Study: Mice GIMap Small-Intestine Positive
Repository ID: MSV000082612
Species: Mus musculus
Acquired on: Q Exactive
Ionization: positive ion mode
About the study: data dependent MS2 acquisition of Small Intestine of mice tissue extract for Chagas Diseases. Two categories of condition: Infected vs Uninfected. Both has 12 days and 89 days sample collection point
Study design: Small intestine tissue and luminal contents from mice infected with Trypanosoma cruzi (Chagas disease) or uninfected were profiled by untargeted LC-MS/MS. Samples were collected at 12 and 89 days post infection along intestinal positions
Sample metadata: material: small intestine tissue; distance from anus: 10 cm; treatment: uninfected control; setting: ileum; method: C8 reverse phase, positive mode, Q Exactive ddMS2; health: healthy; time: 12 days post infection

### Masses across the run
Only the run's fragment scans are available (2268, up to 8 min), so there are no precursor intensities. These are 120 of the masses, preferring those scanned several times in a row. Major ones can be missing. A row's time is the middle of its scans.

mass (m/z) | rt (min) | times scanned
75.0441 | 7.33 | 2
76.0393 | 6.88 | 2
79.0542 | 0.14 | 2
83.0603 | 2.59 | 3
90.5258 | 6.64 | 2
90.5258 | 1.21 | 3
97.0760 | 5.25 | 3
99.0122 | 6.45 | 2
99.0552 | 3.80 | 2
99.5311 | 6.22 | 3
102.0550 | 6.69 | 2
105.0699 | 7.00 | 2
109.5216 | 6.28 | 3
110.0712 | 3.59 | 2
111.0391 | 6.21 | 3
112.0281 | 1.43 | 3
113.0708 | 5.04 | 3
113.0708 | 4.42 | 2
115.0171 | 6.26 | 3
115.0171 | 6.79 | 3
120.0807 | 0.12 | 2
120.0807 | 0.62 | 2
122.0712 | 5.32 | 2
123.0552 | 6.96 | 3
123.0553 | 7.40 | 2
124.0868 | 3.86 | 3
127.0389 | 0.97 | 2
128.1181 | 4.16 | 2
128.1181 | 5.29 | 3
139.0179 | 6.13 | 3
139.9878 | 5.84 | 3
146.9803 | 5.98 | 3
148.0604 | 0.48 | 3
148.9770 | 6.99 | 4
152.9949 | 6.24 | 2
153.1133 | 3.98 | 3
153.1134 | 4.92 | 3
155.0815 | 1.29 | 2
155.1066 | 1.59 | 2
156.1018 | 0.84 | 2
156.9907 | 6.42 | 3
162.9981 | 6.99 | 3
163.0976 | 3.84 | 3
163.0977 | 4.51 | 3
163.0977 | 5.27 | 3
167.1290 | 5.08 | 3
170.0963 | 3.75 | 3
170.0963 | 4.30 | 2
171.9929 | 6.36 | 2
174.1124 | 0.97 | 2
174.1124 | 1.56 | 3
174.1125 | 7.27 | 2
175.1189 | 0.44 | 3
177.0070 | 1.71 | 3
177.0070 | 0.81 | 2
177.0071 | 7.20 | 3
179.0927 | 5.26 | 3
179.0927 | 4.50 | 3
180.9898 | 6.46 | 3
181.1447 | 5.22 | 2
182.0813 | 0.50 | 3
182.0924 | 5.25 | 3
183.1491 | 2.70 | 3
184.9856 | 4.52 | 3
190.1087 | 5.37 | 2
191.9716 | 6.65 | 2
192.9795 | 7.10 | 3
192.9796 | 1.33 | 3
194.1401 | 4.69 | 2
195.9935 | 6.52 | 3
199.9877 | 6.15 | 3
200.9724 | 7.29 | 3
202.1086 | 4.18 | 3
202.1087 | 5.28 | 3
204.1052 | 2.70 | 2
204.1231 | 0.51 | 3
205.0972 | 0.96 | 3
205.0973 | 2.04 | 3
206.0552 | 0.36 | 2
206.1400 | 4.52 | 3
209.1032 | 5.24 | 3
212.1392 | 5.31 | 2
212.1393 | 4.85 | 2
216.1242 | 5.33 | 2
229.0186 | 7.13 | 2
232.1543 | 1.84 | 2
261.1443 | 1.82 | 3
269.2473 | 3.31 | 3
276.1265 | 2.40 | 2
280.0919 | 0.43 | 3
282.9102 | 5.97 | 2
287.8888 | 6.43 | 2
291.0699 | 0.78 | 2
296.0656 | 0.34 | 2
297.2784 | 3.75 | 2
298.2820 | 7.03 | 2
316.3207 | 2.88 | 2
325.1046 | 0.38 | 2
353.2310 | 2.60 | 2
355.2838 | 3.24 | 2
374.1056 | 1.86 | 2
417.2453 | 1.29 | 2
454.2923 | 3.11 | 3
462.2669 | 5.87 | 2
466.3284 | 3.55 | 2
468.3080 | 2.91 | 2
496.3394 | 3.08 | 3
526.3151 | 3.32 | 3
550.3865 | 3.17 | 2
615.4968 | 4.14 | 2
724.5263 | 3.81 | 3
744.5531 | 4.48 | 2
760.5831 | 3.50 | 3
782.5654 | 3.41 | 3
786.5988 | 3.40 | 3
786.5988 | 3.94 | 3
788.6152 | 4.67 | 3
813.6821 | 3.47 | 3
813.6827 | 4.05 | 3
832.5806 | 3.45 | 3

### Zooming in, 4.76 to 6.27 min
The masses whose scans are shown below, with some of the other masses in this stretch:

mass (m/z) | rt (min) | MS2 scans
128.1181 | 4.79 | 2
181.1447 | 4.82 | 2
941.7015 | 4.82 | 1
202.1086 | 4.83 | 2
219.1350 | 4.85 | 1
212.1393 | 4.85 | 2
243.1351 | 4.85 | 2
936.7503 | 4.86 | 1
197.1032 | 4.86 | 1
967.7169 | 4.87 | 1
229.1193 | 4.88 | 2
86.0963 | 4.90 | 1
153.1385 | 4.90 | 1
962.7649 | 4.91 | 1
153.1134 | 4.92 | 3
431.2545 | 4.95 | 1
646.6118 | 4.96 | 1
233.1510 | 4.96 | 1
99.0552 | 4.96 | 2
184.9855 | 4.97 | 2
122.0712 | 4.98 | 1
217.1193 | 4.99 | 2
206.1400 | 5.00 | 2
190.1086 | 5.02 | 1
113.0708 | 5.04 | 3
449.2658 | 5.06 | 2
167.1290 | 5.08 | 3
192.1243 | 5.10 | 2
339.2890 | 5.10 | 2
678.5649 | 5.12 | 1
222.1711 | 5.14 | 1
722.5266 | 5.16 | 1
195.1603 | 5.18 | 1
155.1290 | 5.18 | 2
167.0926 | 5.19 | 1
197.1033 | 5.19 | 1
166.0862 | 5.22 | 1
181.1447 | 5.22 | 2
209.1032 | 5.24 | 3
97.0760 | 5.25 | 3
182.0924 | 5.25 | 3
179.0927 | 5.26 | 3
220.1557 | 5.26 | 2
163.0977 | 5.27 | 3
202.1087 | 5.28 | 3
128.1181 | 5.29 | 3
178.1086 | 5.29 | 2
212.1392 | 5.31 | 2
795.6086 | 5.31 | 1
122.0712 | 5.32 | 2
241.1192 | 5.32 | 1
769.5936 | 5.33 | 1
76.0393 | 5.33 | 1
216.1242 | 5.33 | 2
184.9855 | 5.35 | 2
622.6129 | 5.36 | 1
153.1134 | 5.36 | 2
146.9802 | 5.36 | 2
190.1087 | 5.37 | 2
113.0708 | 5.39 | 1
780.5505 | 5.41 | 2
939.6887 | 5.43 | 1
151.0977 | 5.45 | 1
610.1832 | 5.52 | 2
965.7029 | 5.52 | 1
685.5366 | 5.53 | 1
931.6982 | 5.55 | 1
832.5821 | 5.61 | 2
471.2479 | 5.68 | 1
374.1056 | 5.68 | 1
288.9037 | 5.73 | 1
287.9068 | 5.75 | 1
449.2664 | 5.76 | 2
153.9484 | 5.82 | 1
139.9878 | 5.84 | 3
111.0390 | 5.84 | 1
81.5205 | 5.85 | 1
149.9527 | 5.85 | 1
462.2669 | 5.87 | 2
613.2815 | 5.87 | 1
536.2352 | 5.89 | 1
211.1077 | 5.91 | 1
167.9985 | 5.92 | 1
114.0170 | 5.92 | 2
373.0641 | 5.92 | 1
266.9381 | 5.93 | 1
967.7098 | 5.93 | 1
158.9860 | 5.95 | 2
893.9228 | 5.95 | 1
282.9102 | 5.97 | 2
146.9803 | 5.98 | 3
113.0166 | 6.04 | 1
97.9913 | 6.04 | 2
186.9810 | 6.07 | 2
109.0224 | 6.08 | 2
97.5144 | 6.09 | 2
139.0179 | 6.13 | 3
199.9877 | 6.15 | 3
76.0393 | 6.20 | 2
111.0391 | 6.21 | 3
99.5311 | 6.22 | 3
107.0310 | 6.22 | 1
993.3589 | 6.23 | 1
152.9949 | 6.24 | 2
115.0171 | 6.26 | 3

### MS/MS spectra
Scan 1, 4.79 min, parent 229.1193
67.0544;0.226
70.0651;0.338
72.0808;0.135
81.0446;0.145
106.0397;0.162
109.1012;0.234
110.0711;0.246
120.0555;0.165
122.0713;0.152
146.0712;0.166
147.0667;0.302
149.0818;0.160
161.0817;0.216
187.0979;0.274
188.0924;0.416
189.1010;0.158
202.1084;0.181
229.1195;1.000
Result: Tentative composition C11H13N6+. Estimated probability 0.51.
Annotated peaks: 67.0544 C5H7+ loss of C6H6N6; 70.0651 C4H8N+ loss of C7H5N5; 81.0446 C4H5N2+ loss of C7H8N4; 106.0397 C5H4N3+ loss of C6H9N3; 110.0711 C5H8N3+ loss of C6H5N3; 120.0555 C6H6N3+ loss of C5H7N3; 122.0713 C6H8N3+ loss of C5H5N3; 146.0712 C8H8N3+ loss of C3H5N3; 147.0667 C7H7N4+ loss of C4H6N2; 149.0818 C7H9N4+ loss of C4H4N2; 161.0817 C8H9N4+ loss of C3H4N2; 187.0979 C10H11N4+ loss of CH2N2; 188.0924 C9H10N5+ loss of C2H3N; 189.1010 C9H11N5+•; 202.1084 C10H12N5+ loss of HCN; 229.1195 C11H13N6+ (precursor)

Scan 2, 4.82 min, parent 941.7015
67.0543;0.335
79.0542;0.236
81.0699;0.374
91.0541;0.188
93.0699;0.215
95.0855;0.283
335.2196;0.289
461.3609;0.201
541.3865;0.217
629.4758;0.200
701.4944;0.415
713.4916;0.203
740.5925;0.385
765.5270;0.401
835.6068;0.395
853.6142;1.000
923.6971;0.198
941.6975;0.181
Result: Fragments with one fitting formula: 95.0855 C7H11+, 93.0699 C7H9+, 91.0541 C7H7+, 81.0699 C6H9+, 79.0542 C6H7+, 67.0543 C5H7+.

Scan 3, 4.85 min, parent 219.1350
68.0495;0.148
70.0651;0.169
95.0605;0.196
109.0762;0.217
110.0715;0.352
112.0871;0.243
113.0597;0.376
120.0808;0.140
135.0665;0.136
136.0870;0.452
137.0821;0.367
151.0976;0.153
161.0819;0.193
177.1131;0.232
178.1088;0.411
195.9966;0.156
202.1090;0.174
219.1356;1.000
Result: Tentative composition C10H15N6+. Estimated probability 0.57.
Annotated peaks: 68.0495 C4H6N+ loss of C6H9N5; 70.0651 C4H8N+ loss of C6H7N5; 95.0605 C5H7N2+ loss of C5H8N4; 109.0762 C6H9N2+ loss of C4H6N4; 110.0715 C5H8N3+ loss of C5H7N3; 112.0871 C5H10N3+ loss of C5H5N3; 135.0665 C6H7N4+ loss of C4H8N2; 136.0870 C7H10N3+ loss of C3H5N3; 137.0821 C6H9N4+ loss of C4H6N2; 151.0976 C7H11N4+ loss of C3H4N2; 161.0819 C8H9N4+ loss of C2H6N2; 178.1088 C8H12N5+ loss of C2H3N; 202.1090 C10H12N5+ loss of NH3; 219.1356 C10H15N6+ (precursor)

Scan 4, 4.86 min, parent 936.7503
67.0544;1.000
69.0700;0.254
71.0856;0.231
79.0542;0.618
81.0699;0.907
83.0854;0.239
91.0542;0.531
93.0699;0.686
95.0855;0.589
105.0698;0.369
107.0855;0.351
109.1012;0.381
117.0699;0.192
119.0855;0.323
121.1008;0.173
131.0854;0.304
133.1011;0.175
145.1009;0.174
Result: Tentative composition C55H102NO10+. Estimated probability 0.56.
Annotated peaks: 67.0544 C5H7+; 69.0700 C5H9+; 71.0856 C5H11+; 79.0542 C6H7+; 81.0699 C6H9+; 83.0854 C6H11+; 91.0542 C7H7+; 93.0699 C7H9+; 95.0855 C7H11+; 105.0698 C8H9+; 107.0855 C8H11+; 109.1012 C8H13+; 117.0699 C9H9+; 119.0855 C9H11+; 121.1008 C9H13+; 131.0854 C10H11+; 133.1011 C10H13+; 145.1009 C11H13+

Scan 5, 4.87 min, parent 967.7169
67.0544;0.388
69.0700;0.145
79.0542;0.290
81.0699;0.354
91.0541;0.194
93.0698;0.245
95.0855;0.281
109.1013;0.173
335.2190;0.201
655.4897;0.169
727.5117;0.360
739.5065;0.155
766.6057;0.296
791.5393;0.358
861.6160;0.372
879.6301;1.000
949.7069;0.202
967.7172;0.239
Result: Mass differences fit H2O to 949.7069. Fragments with one fitting formula: 109.1013 C8H13+, 95.0855 C7H11+, 93.0698 C7H9+, 91.0541 C7H7+, 81.0699 C6H9+, 79.0542 C6H7+, 69.0700 C5H9+, 67.0544 C5H7+.

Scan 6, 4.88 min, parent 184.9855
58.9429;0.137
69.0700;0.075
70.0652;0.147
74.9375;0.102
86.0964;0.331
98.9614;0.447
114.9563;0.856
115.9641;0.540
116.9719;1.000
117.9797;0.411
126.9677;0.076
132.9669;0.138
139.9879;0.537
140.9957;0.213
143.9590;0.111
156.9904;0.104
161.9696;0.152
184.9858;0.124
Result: Reads as inorganic or metal-containing ion. Estimated probability 0.80.

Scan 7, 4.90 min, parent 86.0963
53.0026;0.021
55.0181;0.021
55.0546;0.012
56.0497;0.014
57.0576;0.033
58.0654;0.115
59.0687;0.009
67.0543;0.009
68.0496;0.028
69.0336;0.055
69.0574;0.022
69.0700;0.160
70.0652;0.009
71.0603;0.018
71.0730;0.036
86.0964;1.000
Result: Likely formula C5H11N ([M+H]+, ion C5H12N+). Estimated probability 0.79. Likely class: Organonitrogen compounds.
Annotated peaks: 55.0546 C4H7+ loss of CH5N; 56.0497 C3H6N+ loss of C2H6; 58.0654 C3H8N+ loss of C2H4; 69.0700 C5H9+ loss of NH3; 70.0652 C4H8N+ loss of CH4; 86.0964 C5H12N+ (precursor)

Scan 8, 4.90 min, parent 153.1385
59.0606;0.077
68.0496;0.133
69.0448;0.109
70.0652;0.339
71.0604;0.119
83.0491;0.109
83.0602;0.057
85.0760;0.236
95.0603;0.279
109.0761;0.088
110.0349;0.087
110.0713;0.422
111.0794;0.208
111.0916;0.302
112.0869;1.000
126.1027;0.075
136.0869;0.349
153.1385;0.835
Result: Tentative composition C9H17N2+.

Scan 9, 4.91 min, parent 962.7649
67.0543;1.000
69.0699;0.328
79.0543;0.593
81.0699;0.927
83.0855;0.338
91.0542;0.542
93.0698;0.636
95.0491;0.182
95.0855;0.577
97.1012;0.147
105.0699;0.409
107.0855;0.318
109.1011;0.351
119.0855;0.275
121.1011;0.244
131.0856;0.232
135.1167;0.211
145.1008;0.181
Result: Fragments with one fitting formula: 145.1008 C11H13+, 135.1167 C10H15+, 131.0856 C10H11+, 121.1011 C9H13+, 119.0855 C9H11+, 109.1011 C8H13+, 107.0855 C8H11+, 105.0699 C8H9+, 97.1012 C7H13+, 95.0855 C7H11+, 95.0491 C6H7O+, 93.0698 C7H9+, 91.0542 C7H7+, 83.0855 C6H11+, 81.0699 C6H9+, 79.0543 C6H7+, 69.0699 C5H9+, 67.0543 C5H7+.

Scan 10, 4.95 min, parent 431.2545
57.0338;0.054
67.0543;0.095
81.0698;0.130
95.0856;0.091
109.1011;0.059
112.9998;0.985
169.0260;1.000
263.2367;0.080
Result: Tentative composition C20H41NaO6P+. A better scan would help confirm this. Estimated probability 0.73.
Annotated peaks: 57.0338 C3H5O+; 67.0543 C5H7+; 81.0698 C6H9+; 95.0856 C7H11+; 109.1011 C8H13+; 263.2367 C18H31O+
Structure candidates for C20H41O6P [M+Na]+, most likely first: CCCCCCCCCCCCCCCC1OCC(COP(=O)(O)OC)O1 (in silico) (11%); none of these (89%)

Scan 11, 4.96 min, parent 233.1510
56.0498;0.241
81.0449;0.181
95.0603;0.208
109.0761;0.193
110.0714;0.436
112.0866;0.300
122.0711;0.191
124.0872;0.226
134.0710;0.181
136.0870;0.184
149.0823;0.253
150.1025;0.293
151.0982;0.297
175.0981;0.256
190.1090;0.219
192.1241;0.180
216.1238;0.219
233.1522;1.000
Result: Composition C11H17N6+; not identified further. A better scan would help confirm this. Estimated probability 0.90.
Annotated peaks: 56.0498 C3H6N+ loss of C8H11N5; 81.0449 C4H5N2+ loss of C7H12N4; 95.0603 C5H7N2+ loss of C6H10N4; 109.0761 C6H9N2+ loss of C5H8N4; 110.0714 C5H8N3+ loss of C6H9N3; 112.0866 C5H10N3+ loss of C6H7N3; 122.0711 C6H8N3+ loss of C5H9N3; 124.0872 C6H10N3+ loss of C5H7N3; 134.0710 C7H8N3+ loss of C4H9N3; 136.0870 C7H10N3+ loss of C4H7N3; 149.0823 C7H9N4+ loss of C4H8N2; 150.1025 C8H12N3+ loss of C3H5N3; 151.0982 C7H11N4+ loss of C4H6N2; 175.0981 C9H11N4+ loss of C2H6N2; 190.1090 C9H12N5+ loss of C2H5N; 192.1241 C9H14N5+ loss of C2H3N; 216.1238 C11H14N5+ loss of NH3; 233.1522 C11H17N6+ (precursor)

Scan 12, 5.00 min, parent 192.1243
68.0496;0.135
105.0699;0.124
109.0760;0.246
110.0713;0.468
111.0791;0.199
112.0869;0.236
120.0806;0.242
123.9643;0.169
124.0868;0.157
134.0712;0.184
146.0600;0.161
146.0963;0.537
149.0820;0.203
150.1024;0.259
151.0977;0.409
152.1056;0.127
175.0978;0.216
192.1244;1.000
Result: Tentative composition C9H14N5+. Estimated probability 0.78.
Annotated peaks: 68.0496 C4H6N+ loss of C5H8N4; 109.0760 C6H9N2+ loss of C3H5N3; 110.0713 C5H8N3+ loss of C4H6N2; 112.0869 C5H10N3+ loss of C4H4N2; 124.0868 C6H10N3+ loss of C3H4N2; 134.0712 C7H8N3+ loss of C2H6N2; 149.0820 C7H9N4+ loss of C2H5N; 150.1024 C8H12N3+ loss of CH2N2; 151.0977 C7H11N4+ loss of C2H3N; 152.1056 C7H12N4+•; 175.0978 C9H11N4+ loss of NH3; 192.1244 C9H14N5+ (precursor)

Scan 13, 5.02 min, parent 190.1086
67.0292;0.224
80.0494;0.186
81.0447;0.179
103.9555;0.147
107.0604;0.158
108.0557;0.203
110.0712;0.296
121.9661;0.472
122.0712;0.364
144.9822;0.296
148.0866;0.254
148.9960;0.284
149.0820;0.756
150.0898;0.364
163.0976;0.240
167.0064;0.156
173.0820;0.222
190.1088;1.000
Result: Composition C9H12N5+; not identified further. A better scan would help confirm this. Estimated probability 0.97.
Annotated peaks: 67.0292 C3H3N2+ loss of C6H9N3; 80.0494 C5H6N+ loss of C4H6N4; 81.0447 C4H5N2+ loss of C5H7N3; 107.0604 C6H7N2+ loss of C3H5N3; 108.0557 C5H6N3+ loss of C4H6N2; 110.0712 C5H8N3+ loss of C4H4N2; 122.0712 C6H8N3+ loss of C3H4N2; 148.0866 C8H10N3+ loss of CH2N2; 149.0820 C7H9N4+ loss of C2H3N; 150.0898 C7H10N4+•; 163.0976 C8H11N4+ loss of HCN; 173.0820 C9H9N4+ loss of NH3; 190.1088 C9H12N5+ (precursor)

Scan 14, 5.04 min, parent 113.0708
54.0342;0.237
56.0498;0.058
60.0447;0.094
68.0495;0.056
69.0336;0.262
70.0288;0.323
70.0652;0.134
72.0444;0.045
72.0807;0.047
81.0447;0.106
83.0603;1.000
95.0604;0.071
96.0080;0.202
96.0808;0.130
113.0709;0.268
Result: Likely formula C5H8N2O ([M+H]+, ion C5H9N2O+). Estimated probability 0.73.
Annotated peaks: 54.0342 C3H4N+ loss of C2H5NO; 56.0498 C3H6N+ loss of C2H3NO; 60.0447 C2H6NO+ loss of C3H3N; 68.0495 C4H6N+ loss of CH3NO; 69.0336 C4H5O+ loss of CH4N2; 70.0288 C3H4NO+ loss of C2H5N; 70.0652 C4H8N+ loss of HNCO; 72.0444 C3H6NO+ loss of C2H3N; 81.0447 C4H5N2+ loss of CH4O; 83.0603 C4H7N2+ loss of CH2O; 95.0604 C5H7N2+ loss of H2O; 113.0709 C5H9N2O+ (precursor)
Structure candidates for C5H8N2O [M+H]+, most likely first: 2H-pyrimidin-1-ylmethanol, OCN1C=CC=NC1 (13%); none of these (87%)

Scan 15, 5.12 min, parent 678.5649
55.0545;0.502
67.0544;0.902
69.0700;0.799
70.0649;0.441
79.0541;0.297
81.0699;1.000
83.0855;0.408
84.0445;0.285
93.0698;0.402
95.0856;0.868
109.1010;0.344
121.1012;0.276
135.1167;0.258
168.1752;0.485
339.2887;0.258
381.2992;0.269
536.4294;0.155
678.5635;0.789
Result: Tentative composition C41H76NO6+. Estimated probability 0.86.
Annotated peaks: 55.0545 C4H7+; 67.0544 C5H7+; 69.0700 C5H9+; 70.0649 C4H8N+; 79.0541 C6H7+; 81.0699 C6H9+; 83.0855 C6H11+; 84.0445 C4H6NO+; 93.0698 C7H9+; 95.0856 C7H11+; 109.1010 C8H13+; 121.1012 C9H13+; 135.1167 C10H15+; 168.1752 C11H22N+; 339.2887 C21H39O3+; 381.2992 C23H41O4+; 536.4294 C32H58NO5+ loss of C9H18O; 678.5635 C41H76NO6+ (precursor)

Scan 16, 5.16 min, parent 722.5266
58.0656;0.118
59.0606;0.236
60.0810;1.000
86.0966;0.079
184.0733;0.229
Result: Fragments with one fitting formula: 86.0966 C5H12N+, 60.0810 C3H10N+, 59.0606 C2H7N2+, 58.0656 C3H8N+.

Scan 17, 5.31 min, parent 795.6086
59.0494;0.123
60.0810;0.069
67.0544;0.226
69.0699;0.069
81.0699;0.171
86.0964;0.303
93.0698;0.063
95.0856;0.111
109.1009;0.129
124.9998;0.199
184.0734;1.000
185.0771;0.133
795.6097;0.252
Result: Tentatively the lipid PC O-38:5 (C46H84NO7P, [M+H]+). The selected precursor is its M+1 isotope peak. Estimated probability 0.51.

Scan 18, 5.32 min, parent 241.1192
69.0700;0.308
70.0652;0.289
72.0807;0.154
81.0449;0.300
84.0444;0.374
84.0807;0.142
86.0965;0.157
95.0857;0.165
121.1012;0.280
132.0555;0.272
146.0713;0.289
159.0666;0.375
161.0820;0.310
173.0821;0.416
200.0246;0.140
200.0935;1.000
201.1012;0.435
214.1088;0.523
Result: Mass differences fit HCN to 214.1088. Fragments with one fitting formula: 173.0821 C9H9N4+, 161.0820 C8H9N4+, 159.0666 C8H7N4+, 146.0713 C8H8N3+, 132.0555 C7H6N3+, 121.1012 C9H13+, 95.0857 C7H11+, 86.0965 C5H12N+, 84.0807 C5H10N+, 84.0444 C4H6NO+, 81.0449 C4H5N2+, 72.0807 C4H10N+, 70.0652 C4H8N+, 69.0700 C5H9+. Ranked ion formulas (unconfirmed): C12H13N6+ 0.21.

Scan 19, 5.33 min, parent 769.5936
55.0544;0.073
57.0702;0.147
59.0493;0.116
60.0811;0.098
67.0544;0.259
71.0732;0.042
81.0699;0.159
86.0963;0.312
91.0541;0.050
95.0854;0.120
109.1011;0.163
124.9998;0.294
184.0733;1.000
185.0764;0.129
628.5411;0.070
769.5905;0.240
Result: Tentatively the lipid PC O-36:4 (C44H82NO7P, [M+H]+). The selected precursor is its M+1 isotope peak. Estimated probability 0.65.

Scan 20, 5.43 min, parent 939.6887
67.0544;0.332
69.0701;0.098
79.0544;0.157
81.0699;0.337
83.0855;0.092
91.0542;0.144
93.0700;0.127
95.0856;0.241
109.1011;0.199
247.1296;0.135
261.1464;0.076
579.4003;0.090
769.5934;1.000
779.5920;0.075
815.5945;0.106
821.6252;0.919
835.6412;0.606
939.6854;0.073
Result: Fragments with one fitting formula: 109.1011 C8H13+, 95.0856 C7H11+, 93.0700 C7H9+, 91.0542 C7H7+, 83.0855 C6H11+, 81.0699 C6H9+, 79.0544 C6H7+, 69.0701 C5H9+, 67.0544 C5H7+.

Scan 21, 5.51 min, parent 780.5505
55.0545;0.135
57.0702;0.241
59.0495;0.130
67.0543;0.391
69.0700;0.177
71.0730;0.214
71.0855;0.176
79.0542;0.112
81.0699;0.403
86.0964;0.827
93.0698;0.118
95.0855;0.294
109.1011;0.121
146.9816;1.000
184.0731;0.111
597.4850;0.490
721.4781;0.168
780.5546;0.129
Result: Likely formula C42H80NO8P ([M+Na]+, ion C42H80NNaO8P+). Estimated probability 0.90. Likely class: Glycerophospholipids.
Annotated peaks: 55.0545 C4H7+; 57.0702 C4H9+; 59.0495 C3H7O+; 67.0543 C5H7+; 69.0700 C5H9+; 71.0855 C5H11+; 79.0542 C6H7+; 81.0699 C6H9+; 86.0964 C5H12N+; 93.0698 C7H9+; 95.0855 C7H11+; 109.1011 C8H13+; 146.9816 C2H5NaO4P+; 721.4781 C39H71NaO8P+ loss of C3H9N; 780.5546 C42H80NNaO8P+ (precursor)

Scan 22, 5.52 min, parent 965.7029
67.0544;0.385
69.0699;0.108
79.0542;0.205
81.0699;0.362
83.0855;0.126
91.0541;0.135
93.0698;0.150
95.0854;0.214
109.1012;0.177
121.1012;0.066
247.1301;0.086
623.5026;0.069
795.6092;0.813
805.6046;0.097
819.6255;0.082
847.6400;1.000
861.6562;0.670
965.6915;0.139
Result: Fragments with one fitting formula: 121.1012 C9H13+, 109.1012 C8H13+, 95.0854 C7H11+, 93.0698 C7H9+, 91.0541 C7H7+, 83.0855 C6H11+, 81.0699 C6H9+, 79.0542 C6H7+, 69.0699 C5H9+, 67.0544 C5H7+.

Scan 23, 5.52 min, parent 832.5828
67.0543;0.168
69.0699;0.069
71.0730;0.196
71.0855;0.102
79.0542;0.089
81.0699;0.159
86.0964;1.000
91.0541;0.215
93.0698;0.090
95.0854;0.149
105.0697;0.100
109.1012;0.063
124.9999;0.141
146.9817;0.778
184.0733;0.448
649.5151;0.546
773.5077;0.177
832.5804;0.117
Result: Likely formula C46H84NO8P ([M+Na]+, ion C46H84NNaO8P+). Estimated probability 0.84. Likely class: Glycerophospholipids.
Annotated peaks: 67.0543 C5H7+; 69.0699 C5H9+; 71.0855 C5H11+; 79.0542 C6H7+; 81.0699 C6H9+; 86.0964 C5H12N+; 91.0541 C7H7+; 93.0698 C7H9+; 95.0854 C7H11+; 105.0697 C8H9+; 109.1012 C8H13+; 146.9817 C2H5NaO4P+; 773.5077 C43H75NaO8P+ loss of C3H9N; 832.5804 C46H84NNaO8P+ (precursor)

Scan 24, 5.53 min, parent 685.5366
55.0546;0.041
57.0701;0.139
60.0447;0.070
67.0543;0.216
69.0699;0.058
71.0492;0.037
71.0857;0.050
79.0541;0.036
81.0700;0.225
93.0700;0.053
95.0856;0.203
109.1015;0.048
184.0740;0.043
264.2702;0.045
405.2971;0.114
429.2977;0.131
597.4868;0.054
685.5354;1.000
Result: Fragments with one fitting formula: 109.1015 C8H13+, 95.0856 C7H11+, 93.0700 C7H9+, 81.0700 C6H9+, 79.0541 C6H7+, 71.0857 C5H11+, 71.0492 C4H7O+, 69.0699 C5H9+, 67.0543 C5H7+, 60.0447 C2H6NO+, 57.0701 C4H9+, 55.0546 C4H7+.

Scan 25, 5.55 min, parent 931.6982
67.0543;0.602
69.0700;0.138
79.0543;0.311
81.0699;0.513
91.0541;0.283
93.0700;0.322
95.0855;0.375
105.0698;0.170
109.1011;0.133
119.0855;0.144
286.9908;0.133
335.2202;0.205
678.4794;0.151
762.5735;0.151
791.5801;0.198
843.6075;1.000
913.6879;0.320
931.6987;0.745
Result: Mass differences fit H2O to 913.6879. Fragments with one fitting formula: 119.0855 C9H11+, 109.1011 C8H13+, 105.0698 C8H9+, 95.0855 C7H11+, 93.0700 C7H9+, 91.0541 C7H7+, 81.0699 C6H9+, 79.0543 C6H7+, 69.0700 C5H9+, 67.0543 C5H7+.

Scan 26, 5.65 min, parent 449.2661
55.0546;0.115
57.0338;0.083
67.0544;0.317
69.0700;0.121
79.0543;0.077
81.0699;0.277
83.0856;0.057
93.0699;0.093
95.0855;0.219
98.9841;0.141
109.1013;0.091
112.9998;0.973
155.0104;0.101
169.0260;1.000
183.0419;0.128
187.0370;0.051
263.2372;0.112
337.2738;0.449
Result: Tentatively CCCCCC=CCC=CCCCCCCCC(=O)OCC(O)COP(=O)(O)OC or a related isomer (C22H41O7P, [M+H]+). Estimated probability 0.53.
Annotated peaks: 55.0546 C4H7+; 57.0338 C3H5O+; 67.0544 C5H7+; 69.0700 C5H9+; 79.0543 C6H7+; 81.0699 C6H9+; 83.0856 C6H11+; 93.0699 C7H9+; 95.0855 C7H11+; 98.9841 H4O4P+; 109.1013 C8H13+; 112.9998 CH6O4P+; 155.0104 C3H8O5P+; 169.0260 C4H10O5P+; 183.0419 C5H12O5P+; 187.0370 C4H12O6P+; 263.2372 C18H31O+ loss of C4H11O6P; 337.2738 C21H37O3+ loss of CH5O4P

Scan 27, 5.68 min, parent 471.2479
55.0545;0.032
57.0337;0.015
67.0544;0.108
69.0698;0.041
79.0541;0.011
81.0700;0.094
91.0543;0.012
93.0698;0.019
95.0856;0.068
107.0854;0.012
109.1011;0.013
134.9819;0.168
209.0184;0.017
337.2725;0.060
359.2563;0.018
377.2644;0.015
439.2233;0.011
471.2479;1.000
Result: Comes out with scan 26, and together they fit one molecule, C22H41O7P, as [M+H]+ there and [M+Na]+ here. Tentatively CCCCCC=CCC=CCCCCCCCC(=O)OCC(O)COP(=O)(O)OC or a related isomer (C22H41O7P, [M+Na]+). Estimated probability 0.52.
Annotated peaks: 55.0545 C4H7+; 57.0337 C3H5O+; 67.0544 C5H7+; 69.0698 C5H9+; 79.0541 C6H7+; 81.0700 C6H9+; 91.0543 C7H7+; 93.0698 C7H9+; 95.0856 C7H11+; 107.0854 C8H11+; 109.1011 C8H13+; 134.9819 CH5NaO4P+; 209.0184 C4H11NaO6P+; 359.2563 C21H36NaO3+ loss of CH5O4P; 439.2233 C21H37NaO6P+ loss of CH4O; 471.2479 C22H41NaO7P+ (precursor)
Structure candidates for C22H41O7P [M+Na]+, most likely first: CCCCCC=CCC=CCCCCCCCC(=O)OCC(O)COP(=O)(O)OC (25%); CCCCCC=CCC=CCCCCCCCC(=O)OC(CO)COP(=O)(O)OC (in silico) (5%); none of these (70%)

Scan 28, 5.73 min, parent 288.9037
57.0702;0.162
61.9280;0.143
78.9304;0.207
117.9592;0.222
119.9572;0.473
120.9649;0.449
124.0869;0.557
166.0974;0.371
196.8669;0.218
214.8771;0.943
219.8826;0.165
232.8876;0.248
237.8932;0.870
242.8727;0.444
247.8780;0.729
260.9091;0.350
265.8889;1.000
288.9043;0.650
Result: Reads as inorganic or metal-containing ion. Estimated probability 0.80.

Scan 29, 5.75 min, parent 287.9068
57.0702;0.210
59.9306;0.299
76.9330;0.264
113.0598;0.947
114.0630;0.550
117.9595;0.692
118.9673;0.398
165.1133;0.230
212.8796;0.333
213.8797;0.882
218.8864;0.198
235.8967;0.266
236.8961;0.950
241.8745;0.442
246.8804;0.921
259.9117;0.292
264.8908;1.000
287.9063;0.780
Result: Reads as inorganic or metal-containing ion. Estimated probability 0.80.

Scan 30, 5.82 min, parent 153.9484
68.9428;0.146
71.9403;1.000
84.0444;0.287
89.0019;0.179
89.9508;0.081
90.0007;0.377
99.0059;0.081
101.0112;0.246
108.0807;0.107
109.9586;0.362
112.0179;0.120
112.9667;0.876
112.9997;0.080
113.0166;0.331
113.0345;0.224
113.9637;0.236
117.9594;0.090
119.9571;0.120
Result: Mass differences fit CO2 to 109.9586.

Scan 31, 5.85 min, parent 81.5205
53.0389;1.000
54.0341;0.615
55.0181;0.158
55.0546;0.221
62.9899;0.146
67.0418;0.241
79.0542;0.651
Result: No annotation.

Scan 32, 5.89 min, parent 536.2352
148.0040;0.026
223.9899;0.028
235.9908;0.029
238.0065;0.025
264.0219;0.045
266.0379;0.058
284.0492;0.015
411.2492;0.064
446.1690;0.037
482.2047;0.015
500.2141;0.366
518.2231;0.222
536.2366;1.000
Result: Mass differences fit 2 H2O to 500.2141. Ranked ion formulas (unconfirmed): C30H32F2N3O4+ 0.12.

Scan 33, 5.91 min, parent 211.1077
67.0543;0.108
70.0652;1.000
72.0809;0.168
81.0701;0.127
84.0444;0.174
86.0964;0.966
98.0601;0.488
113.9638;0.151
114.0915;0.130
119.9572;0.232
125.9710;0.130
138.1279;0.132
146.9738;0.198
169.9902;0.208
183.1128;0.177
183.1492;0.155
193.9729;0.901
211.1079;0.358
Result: Tentative composition C10H15N2O3+. Estimated probability 0.69.
Annotated peaks: 67.0543 C5H7+ loss of C5H8N2O3; 70.0652 C4H8N+ loss of C6H7NO3; 72.0809 C4H10N+ loss of C6H5NO3; 81.0701 C6H9+ loss of C4H6N2O3; 84.0444 C4H6NO+ loss of C6H9NO2; 86.0964 C5H12N+ loss of C5H3NO3; 98.0601 C5H8NO+ loss of C5H7NO2; 114.0915 C6H12NO+ loss of C4H3NO2; 183.1128 C9H15N2O2+ loss of CO; 211.1079 C10H15N2O3+ (precursor)

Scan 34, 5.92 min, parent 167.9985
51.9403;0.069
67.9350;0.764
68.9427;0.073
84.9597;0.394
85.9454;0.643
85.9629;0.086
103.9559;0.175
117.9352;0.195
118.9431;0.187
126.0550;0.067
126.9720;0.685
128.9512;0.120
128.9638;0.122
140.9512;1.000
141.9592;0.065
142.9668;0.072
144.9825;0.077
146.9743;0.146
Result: Reads as inorganic or metal-containing ion. Estimated probability 0.80.

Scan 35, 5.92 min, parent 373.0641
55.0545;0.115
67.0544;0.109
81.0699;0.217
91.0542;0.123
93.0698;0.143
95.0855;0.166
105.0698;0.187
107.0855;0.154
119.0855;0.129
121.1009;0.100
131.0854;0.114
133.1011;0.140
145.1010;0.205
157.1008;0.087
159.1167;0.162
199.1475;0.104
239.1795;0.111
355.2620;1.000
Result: Fragments with one fitting formula: 159.1167 C12H15+, 157.1008 C12H13+, 145.1010 C11H13+, 133.1011 C10H13+, 131.0854 C10H11+, 121.1009 C9H13+, 119.0855 C9H11+, 107.0855 C8H11+, 105.0698 C8H9+, 95.0855 C7H11+, 93.0698 C7H9+, 91.0542 C7H7+, 81.0699 C6H9+, 67.0544 C5H7+, 55.0545 C4H7+.

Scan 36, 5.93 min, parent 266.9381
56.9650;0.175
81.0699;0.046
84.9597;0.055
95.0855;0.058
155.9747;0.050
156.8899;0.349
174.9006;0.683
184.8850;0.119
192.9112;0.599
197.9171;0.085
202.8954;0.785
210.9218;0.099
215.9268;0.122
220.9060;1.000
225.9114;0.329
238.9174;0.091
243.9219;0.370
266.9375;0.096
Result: Reads as inorganic or metal-containing ion. Estimated probability 0.80.

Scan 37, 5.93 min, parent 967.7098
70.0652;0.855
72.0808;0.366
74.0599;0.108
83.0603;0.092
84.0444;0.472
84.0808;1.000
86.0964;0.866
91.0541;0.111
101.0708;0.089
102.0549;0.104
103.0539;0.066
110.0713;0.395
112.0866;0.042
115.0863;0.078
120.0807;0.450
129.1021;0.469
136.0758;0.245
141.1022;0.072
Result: Fragments with one fitting formula: 141.1022 C7H13N2O+, 136.0758 C8H10NO+, 129.1021 C6H13N2O+, 120.0807 C8H10N+, 115.0863 C5H11N2O+, 110.0713 C5H8N3+, 103.0539 C8H7+, 102.0549 C4H8NO2+, 101.0708 C4H9N2O+, 91.0541 C7H7+, 86.0964 C5H12N+, 84.0808 C5H10N+, 84.0444 C4H6NO+, 83.0603 C4H7N2+, 74.0599 C3H8NO+, 72.0808 C4H10N+, 70.0652 C4H8N+.

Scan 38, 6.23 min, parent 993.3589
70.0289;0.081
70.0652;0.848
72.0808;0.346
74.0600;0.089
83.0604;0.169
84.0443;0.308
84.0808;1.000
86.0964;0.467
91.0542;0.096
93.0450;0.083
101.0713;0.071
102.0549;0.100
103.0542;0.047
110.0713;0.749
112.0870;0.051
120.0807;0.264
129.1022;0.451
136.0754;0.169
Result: Tentative composition C45H57N10O12S2+. Estimated probability 0.79.
Annotated peaks: 70.0289 C3H4NO+; 70.0652 C4H8N+; 72.0808 C4H10N+; 74.0600 C3H8NO+; 83.0604 C4H7N2+; 84.0443 C4H6NO+; 84.0808 C5H10N+; 86.0964 C5H12N+; 91.0542 C7H7+; 93.0450 C5H5N2+; 101.0713 C4H9N2O+; 102.0549 C4H8NO2+; 103.0542 C8H7+; 110.0713 C5H8N3+; 112.0870 C5H10N3+; 120.0807 C8H10N+; 129.1022 C6H13N2O+; 136.0754 C8H10NO+

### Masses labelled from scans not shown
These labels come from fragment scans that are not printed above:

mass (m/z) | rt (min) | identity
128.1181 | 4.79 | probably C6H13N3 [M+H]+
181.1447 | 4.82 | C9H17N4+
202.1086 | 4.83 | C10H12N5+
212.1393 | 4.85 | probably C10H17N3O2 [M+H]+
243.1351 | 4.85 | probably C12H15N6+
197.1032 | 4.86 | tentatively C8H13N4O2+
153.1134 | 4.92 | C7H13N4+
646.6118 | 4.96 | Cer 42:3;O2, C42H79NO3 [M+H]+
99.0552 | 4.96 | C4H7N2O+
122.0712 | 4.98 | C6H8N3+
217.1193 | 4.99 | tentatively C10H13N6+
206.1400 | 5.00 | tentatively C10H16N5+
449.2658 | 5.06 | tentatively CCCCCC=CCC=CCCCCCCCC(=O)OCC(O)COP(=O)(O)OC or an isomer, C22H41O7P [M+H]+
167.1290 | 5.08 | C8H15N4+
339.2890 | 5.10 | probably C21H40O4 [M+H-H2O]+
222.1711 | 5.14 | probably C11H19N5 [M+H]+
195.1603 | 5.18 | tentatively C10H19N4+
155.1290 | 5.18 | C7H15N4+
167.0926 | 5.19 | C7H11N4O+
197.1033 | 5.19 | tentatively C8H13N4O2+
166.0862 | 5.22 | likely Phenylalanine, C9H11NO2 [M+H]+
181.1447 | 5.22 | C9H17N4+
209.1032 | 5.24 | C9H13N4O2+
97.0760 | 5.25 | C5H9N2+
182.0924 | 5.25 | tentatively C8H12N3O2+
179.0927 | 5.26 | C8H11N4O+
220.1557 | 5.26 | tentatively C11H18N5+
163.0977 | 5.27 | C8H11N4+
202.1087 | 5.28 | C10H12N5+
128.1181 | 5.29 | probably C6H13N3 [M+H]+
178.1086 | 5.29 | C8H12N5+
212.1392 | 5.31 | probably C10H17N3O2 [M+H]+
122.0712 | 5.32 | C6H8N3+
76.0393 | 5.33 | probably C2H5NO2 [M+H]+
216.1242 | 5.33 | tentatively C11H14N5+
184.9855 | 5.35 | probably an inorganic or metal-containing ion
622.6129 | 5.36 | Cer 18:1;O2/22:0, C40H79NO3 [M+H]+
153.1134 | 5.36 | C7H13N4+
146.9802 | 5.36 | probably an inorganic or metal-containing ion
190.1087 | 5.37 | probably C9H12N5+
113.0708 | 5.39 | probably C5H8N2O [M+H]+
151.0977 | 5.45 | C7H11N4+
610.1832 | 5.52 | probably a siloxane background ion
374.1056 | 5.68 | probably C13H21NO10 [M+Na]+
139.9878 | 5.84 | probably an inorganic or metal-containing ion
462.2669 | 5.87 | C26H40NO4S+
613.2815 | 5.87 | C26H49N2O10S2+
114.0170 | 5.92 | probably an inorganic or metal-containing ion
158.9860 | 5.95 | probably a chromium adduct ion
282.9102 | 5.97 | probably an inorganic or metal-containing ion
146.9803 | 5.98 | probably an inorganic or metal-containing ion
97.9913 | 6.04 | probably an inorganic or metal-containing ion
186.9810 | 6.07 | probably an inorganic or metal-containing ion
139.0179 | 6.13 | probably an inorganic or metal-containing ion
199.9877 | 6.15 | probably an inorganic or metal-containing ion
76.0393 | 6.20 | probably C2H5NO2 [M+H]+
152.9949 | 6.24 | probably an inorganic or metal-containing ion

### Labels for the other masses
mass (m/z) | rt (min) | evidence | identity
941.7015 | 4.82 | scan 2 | no label
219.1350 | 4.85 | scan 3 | tentatively C10H15N6+
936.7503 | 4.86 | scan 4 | tentatively C55H102NO10+
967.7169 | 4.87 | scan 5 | no label
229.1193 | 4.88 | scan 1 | tentatively C11H13N6+
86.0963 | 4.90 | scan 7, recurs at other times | probably C5H11N [M+H]+ (perhaps background, or a peak's tail)
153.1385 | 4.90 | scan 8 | tentatively C9H17N2+
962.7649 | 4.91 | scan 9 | no label
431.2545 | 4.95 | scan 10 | tentatively C20H41NaO6P+
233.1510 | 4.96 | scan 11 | probably C11H17N6+
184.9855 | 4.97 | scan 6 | probably an inorganic or metal-containing ion
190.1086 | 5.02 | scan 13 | probably C9H12N5+
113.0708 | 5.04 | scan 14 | probably C5H8N2O [M+H]+
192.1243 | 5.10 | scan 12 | tentatively C9H14N5+
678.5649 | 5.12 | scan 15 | tentatively C41H76NO6+
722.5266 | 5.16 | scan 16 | no label
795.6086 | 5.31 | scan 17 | perhaps an isotope peak of C46H85NO7P+
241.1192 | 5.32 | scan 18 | no label
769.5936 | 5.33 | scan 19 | perhaps an isotope peak of C44H83NO7P+
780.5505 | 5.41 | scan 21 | probably C42H80NO8P [M+Na]+
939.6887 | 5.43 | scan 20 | no label
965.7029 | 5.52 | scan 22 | no label
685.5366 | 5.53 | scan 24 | no label
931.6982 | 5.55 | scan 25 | no label
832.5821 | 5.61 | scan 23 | probably C46H84NO8P [M+Na]+
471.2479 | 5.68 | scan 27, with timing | probably [M+Na]+ of the molecule that gives 449.2664 (tentatively CCCCCC=CCC=CCCCCCCCC(=O)OCC(O)COP(=O)(O)OC or an isomer)
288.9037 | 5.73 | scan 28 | probably an inorganic or metal-containing ion
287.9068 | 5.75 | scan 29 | probably an inorganic or metal-containing ion
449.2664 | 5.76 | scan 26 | tentatively CCCCCC=CCC=CCCCCCCCC(=O)OCC(O)COP(=O)(O)OC or an isomer, C22H41O7P [M+H]+
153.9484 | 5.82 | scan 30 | no label
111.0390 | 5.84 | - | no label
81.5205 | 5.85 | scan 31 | no label
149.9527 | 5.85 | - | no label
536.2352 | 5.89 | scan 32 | no label
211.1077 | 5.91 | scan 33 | tentatively C10H15N2O3+
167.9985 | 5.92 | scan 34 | probably an inorganic or metal-containing ion
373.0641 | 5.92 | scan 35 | no label
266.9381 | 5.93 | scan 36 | probably an inorganic or metal-containing ion
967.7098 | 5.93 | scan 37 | no label
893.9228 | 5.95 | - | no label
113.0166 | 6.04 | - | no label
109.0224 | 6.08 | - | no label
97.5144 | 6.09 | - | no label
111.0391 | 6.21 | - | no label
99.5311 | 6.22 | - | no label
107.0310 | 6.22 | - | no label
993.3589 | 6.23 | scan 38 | tentatively C45H57N10O12S2+
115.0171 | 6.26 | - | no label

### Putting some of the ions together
- At 5.76 min, 2 masses probably come from one molecule, tentatively CCCCCC=CCC=CCCCCCCCC(=O)OCC(O)COP(=O)(O)OC or an isomer (C22H41O7P): 449.2664 [M+H]+ and 471.2479 [M+Na]+.